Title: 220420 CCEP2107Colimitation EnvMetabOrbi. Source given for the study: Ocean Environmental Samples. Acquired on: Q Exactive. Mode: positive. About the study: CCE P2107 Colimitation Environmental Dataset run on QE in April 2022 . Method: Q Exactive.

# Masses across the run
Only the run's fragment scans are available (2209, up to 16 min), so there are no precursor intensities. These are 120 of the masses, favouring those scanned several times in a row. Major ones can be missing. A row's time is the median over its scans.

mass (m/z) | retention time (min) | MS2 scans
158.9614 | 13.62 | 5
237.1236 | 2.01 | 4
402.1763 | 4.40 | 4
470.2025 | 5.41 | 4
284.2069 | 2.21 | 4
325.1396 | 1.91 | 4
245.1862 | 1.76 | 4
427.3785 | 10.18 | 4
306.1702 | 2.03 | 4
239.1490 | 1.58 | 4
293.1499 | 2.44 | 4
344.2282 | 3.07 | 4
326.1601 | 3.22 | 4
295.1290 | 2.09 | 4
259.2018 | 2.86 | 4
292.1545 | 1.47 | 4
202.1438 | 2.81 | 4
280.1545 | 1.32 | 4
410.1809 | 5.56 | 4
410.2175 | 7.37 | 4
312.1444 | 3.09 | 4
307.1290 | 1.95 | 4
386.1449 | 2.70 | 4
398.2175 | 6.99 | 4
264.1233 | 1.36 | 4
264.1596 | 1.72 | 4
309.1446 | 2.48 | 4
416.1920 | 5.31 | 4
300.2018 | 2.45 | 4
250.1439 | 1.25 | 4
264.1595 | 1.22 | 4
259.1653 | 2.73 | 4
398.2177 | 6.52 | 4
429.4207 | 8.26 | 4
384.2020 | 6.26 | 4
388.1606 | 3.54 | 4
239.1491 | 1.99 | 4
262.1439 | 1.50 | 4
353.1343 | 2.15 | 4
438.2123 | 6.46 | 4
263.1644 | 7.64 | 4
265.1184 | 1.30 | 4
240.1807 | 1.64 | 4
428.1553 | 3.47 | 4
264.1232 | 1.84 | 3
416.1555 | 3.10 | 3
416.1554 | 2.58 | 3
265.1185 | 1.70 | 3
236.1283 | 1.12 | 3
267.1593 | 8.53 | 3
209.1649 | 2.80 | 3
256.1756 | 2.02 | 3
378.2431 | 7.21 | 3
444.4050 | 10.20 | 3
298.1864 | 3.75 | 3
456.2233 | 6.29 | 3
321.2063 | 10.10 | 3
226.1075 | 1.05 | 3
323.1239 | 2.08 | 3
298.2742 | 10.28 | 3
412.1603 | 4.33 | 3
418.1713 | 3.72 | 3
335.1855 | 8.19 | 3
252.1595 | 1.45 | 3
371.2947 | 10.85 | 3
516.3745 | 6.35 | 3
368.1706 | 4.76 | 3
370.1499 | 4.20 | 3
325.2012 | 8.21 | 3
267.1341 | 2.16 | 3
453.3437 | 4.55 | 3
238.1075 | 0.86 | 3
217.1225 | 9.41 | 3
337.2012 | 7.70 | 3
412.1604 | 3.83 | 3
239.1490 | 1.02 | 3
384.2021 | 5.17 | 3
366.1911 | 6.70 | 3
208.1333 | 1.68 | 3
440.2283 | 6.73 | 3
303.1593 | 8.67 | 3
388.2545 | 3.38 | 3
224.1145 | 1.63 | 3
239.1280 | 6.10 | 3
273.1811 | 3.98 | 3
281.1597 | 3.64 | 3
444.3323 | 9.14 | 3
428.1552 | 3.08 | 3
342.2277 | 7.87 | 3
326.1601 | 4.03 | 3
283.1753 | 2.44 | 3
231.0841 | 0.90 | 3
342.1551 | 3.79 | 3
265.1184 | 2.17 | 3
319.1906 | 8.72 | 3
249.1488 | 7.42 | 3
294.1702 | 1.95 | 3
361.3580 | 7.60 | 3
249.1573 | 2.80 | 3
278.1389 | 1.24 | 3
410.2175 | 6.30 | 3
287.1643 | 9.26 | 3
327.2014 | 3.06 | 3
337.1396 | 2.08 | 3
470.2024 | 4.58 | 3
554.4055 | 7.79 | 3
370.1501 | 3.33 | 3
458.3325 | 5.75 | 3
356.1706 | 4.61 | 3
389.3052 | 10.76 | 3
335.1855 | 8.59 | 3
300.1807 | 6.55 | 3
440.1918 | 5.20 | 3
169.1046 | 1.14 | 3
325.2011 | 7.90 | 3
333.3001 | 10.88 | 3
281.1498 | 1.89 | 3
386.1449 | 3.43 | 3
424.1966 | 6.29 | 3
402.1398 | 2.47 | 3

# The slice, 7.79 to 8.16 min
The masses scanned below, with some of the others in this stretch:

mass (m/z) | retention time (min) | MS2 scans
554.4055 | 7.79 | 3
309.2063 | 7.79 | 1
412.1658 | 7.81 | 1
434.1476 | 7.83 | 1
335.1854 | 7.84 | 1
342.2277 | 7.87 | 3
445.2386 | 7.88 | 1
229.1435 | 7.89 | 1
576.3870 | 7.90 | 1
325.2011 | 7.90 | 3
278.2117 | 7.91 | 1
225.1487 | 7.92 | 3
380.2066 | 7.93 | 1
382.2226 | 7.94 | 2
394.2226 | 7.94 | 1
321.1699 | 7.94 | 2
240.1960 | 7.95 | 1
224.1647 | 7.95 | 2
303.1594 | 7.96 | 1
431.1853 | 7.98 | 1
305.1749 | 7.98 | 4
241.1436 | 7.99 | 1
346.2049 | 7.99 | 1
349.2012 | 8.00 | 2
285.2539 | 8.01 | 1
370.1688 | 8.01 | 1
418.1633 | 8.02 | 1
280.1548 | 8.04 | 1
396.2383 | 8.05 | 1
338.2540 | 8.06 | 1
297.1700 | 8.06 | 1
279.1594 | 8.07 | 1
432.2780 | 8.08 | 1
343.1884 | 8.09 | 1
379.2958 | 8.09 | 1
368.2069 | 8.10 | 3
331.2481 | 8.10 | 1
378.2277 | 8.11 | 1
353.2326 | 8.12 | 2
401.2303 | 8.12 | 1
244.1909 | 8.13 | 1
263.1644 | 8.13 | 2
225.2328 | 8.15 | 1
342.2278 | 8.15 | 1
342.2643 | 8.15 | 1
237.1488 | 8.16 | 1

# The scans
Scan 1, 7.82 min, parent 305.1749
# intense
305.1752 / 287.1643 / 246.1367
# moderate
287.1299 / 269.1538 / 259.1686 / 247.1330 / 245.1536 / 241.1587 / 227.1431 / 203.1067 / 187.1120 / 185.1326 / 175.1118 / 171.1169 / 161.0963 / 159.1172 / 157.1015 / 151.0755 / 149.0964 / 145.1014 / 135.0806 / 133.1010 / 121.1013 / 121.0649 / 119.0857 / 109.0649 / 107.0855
The ion is C18H25O4+. Confidence 1.00.

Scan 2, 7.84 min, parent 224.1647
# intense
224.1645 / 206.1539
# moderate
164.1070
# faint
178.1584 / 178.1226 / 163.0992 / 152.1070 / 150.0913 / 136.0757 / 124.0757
C13H22NO2+; most likely C13H21NO2 as [M+H]+. No structure assigned. Confidence 0.86.

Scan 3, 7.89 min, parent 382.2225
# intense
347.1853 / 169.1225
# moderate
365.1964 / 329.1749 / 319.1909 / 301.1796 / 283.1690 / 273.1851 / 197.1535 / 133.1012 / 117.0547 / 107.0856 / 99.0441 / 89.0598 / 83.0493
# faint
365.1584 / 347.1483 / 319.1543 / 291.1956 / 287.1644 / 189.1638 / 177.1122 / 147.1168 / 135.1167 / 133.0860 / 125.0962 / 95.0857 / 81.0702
C20H32NO6+; most likely C20H28O6 as [M+NH4]+. No structure assigned. Confidence 0.98.

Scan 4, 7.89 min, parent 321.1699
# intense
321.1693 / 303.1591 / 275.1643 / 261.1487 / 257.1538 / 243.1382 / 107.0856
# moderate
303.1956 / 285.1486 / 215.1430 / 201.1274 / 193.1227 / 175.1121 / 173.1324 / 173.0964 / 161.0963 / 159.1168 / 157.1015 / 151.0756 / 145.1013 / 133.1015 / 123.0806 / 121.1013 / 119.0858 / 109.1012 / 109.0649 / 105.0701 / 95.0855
C18H25O5+; most likely C18H24O5 as [M+H]+. No structure assigned. Confidence 0.90.

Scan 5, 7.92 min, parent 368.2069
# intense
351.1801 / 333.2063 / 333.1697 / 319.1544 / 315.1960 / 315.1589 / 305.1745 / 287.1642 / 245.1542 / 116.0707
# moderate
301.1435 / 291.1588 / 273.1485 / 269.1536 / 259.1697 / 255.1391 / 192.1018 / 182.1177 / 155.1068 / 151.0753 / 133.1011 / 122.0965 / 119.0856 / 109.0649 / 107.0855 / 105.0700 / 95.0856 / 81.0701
The ion is C19H30NO6+. Confidence 1.00.

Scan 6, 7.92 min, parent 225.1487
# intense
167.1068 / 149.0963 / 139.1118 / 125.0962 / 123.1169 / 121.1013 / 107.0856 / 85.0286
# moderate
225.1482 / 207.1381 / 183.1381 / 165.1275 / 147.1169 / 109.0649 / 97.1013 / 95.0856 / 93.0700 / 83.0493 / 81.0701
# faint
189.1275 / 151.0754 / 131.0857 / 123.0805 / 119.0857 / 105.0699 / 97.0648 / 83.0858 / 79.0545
The ion is C13H21O3+. Confidence 1.00.

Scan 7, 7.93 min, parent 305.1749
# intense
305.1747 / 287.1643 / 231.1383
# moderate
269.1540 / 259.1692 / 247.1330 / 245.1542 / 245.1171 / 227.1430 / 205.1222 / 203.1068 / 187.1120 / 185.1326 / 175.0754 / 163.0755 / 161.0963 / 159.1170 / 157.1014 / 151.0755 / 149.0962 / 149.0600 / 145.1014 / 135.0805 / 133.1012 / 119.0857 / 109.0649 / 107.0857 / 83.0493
The ion is C18H25O4+. Confidence 1.00.

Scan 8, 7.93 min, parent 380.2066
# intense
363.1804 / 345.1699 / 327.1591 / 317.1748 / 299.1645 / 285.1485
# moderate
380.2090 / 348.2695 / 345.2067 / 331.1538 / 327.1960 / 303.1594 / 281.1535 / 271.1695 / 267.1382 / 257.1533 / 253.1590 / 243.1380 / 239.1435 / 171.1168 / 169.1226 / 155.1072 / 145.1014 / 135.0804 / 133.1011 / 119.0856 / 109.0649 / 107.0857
C20H30NO6+; most likely C20H26O6 as [M+NH4]+. No structure assigned. Confidence 0.96.

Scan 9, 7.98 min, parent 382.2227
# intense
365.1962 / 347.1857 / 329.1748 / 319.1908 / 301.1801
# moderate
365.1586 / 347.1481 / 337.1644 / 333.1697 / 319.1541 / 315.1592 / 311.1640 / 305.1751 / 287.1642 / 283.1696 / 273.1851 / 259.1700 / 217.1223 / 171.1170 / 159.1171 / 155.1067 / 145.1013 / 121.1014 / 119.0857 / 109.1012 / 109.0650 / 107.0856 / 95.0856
C20H32NO6+; most likely C20H28O6 as [M+NH4]+. No structure assigned. Confidence 0.98.

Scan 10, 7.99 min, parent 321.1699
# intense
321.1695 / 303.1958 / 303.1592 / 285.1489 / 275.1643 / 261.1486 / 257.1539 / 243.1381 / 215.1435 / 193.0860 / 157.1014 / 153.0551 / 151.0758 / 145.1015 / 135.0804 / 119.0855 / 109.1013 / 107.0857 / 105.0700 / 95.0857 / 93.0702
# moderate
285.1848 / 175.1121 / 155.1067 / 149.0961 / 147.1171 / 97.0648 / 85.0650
The ion is C18H25O5+. Confidence 0.97.

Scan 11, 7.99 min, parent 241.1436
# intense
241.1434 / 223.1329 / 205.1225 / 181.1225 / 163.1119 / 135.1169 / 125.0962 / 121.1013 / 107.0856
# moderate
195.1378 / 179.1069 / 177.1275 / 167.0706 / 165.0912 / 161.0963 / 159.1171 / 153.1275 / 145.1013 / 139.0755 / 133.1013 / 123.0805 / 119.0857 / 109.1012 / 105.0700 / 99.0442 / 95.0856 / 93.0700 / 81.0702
C13H21O4+; most likely C13H20O4 as [M+H]+. No structure assigned. Confidence 0.96.

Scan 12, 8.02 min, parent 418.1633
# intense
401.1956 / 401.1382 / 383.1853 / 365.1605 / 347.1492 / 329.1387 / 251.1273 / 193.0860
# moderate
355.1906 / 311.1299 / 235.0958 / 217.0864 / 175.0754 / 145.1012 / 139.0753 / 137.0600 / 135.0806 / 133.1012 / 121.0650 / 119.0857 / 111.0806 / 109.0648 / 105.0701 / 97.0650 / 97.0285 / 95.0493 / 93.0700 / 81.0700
The ion is C19H29ClNO7+. Confidence 0.91.

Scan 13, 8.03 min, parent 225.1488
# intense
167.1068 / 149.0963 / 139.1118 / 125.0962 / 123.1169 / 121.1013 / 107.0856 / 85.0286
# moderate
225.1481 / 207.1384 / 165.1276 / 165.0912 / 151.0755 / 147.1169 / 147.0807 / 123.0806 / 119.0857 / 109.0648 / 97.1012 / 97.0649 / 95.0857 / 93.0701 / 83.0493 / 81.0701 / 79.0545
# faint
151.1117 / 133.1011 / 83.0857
The ion is C13H21O3+. Confidence 1.00.

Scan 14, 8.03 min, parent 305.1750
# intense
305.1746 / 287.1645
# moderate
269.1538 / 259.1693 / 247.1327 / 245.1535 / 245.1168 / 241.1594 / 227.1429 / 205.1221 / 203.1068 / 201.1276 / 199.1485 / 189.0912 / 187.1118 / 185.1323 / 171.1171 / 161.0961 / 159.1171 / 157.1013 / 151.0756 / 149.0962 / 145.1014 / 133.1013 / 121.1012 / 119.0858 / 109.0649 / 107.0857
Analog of parthenolide (C=C1C(=O)OC2C1CCC(C)=CCCC1(C)OC21); mass difference +56.0262, +C3H4O. So [M+H]+ of C18H24O4. Treat the relationship as a lead only.

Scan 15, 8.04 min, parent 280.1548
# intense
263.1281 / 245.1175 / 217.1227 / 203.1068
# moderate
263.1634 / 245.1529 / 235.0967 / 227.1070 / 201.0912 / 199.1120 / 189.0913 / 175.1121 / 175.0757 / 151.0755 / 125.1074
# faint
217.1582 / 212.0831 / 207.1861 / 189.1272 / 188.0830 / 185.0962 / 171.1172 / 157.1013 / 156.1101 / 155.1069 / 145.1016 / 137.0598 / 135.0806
C15H22NO4+; most likely C15H18O4 as [M+NH4]+. No structure assigned. Confidence 0.99.

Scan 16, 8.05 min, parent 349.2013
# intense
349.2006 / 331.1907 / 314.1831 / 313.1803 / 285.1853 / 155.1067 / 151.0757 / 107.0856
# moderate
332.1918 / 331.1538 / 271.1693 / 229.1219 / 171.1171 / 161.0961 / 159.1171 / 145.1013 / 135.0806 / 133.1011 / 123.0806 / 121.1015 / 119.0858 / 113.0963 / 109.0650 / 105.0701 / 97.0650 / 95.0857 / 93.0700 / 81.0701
C20H29O5+; most likely C20H28O5 as [M+H]+. No structure assigned. Confidence 0.86.

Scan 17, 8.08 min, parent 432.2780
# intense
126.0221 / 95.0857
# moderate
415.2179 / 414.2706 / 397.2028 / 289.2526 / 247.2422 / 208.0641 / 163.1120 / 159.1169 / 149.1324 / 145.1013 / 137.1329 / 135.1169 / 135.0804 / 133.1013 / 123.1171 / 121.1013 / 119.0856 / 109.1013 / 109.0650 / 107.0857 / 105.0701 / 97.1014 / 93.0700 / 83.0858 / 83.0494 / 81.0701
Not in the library, but it fragments like FA 20:3 amide of taurine offset by +18.0106 = +H2O. That gives C22H42NO5S+. The formula is firmer than the structure.

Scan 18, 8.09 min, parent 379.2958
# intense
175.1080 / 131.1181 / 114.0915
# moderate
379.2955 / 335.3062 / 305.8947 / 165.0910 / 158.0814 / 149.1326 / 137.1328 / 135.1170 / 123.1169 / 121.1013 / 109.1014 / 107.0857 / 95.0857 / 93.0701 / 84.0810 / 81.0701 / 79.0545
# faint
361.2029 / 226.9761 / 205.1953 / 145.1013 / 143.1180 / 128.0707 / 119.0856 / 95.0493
C22H39N2O3+; most likely C22H38N2O3 as [M+H]+. No structure assigned. Confidence 0.91.

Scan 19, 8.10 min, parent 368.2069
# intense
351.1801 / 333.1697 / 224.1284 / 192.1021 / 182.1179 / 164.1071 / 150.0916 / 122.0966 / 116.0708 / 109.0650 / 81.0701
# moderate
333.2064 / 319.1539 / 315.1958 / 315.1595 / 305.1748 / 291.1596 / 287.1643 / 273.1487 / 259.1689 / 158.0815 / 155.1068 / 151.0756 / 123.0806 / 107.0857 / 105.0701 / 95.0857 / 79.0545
The ion is C19H30NO6+. Confidence 0.99.

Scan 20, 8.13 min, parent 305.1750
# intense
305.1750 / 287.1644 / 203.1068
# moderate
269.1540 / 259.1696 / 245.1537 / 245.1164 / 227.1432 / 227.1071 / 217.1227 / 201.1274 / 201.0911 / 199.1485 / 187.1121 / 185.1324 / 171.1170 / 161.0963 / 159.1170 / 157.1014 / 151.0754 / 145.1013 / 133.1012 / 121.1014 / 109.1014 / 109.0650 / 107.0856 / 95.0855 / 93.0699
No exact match. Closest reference: parthenolide, C=C1C(=O)OC2C1CCC(C)=CCCC1(C)OC21 ([M+H]+ 249.1485), shifted by +56.0262 (+C3H4O). So [M+H]+ of C18H24O4. The link is tentative.

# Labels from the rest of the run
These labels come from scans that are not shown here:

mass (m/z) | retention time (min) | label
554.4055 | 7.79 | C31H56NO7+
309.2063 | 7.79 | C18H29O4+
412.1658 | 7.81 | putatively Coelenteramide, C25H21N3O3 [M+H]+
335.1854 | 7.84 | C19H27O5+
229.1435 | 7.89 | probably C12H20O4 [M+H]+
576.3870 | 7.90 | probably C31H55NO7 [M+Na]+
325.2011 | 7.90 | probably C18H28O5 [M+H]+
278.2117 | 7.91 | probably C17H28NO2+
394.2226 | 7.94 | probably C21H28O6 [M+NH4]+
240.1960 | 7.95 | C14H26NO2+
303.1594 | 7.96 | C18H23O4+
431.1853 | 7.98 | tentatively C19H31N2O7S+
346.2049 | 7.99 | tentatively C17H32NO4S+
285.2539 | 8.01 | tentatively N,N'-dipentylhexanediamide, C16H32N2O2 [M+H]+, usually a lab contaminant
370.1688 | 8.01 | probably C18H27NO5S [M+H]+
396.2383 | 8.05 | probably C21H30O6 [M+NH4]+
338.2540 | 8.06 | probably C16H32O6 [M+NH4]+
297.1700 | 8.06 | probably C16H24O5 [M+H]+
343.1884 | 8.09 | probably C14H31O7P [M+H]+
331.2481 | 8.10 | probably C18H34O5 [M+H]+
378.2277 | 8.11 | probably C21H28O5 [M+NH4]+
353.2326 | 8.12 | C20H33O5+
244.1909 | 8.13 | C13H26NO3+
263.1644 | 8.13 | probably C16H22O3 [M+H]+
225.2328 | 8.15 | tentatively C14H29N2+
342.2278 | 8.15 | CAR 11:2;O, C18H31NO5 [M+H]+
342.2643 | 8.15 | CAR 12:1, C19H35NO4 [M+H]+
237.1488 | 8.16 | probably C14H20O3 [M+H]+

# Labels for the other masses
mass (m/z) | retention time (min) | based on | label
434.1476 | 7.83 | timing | probably [M+Na]+ of the molecule that gives 412.1658 (putatively Coelenteramide)
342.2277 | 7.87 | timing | probably [M+NH4]+ of the molecule that gives 325.2011 (C18H28O5)
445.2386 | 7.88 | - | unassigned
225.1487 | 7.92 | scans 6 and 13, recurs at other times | C13H21O3+ (perhaps background, or a peak's tail)
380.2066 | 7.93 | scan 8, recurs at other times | probably C20H26O6 [M+NH4]+ (perhaps background, or a peak's tail)
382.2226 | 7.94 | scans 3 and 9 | probably C20H28O6 [M+NH4]+
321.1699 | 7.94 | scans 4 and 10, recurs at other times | probably C18H24O5 [M+H]+ (perhaps background, or a peak's tail)
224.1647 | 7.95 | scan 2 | probably C13H21NO2 [M+H]+
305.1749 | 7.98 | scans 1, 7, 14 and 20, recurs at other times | probably C18H24O4 [M+H]+ (perhaps background, or a peak's tail)
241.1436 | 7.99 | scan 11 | probably C13H20O4 [M+H]+
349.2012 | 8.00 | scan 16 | probably C20H28O5 [M+H]+
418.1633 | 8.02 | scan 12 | C19H29ClNO7+
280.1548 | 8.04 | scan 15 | probably C15H18O4 [M+NH4]+
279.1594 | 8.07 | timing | probably [M+H-H2O]+ of the molecule that gives 297.1700 (C16H24O5)
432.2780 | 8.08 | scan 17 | C22H42NO5S+
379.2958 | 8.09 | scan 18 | probably C22H38N2O3 [M+H]+
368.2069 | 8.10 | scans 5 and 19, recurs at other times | C19H30NO6+ (perhaps background, or a peak's tail)
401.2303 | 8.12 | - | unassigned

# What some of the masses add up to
- At 7.81 min, 2 masses probably come from one molecule, putatively Coelenteramide (C25H21N3O3): 412.1658 [M+H]+ and 434.1476 [M+Na]+.
- At 7.90 min, 2 masses probably come from one molecule, C18H28O5: 325.2011 [M+H]+ and 342.2277 [M+NH4]+.
- At 8.06 min, 2 masses probably come from one molecule, C16H24O5: 297.1700 [M+H]+ and 279.1594 [M+H-H2O]+.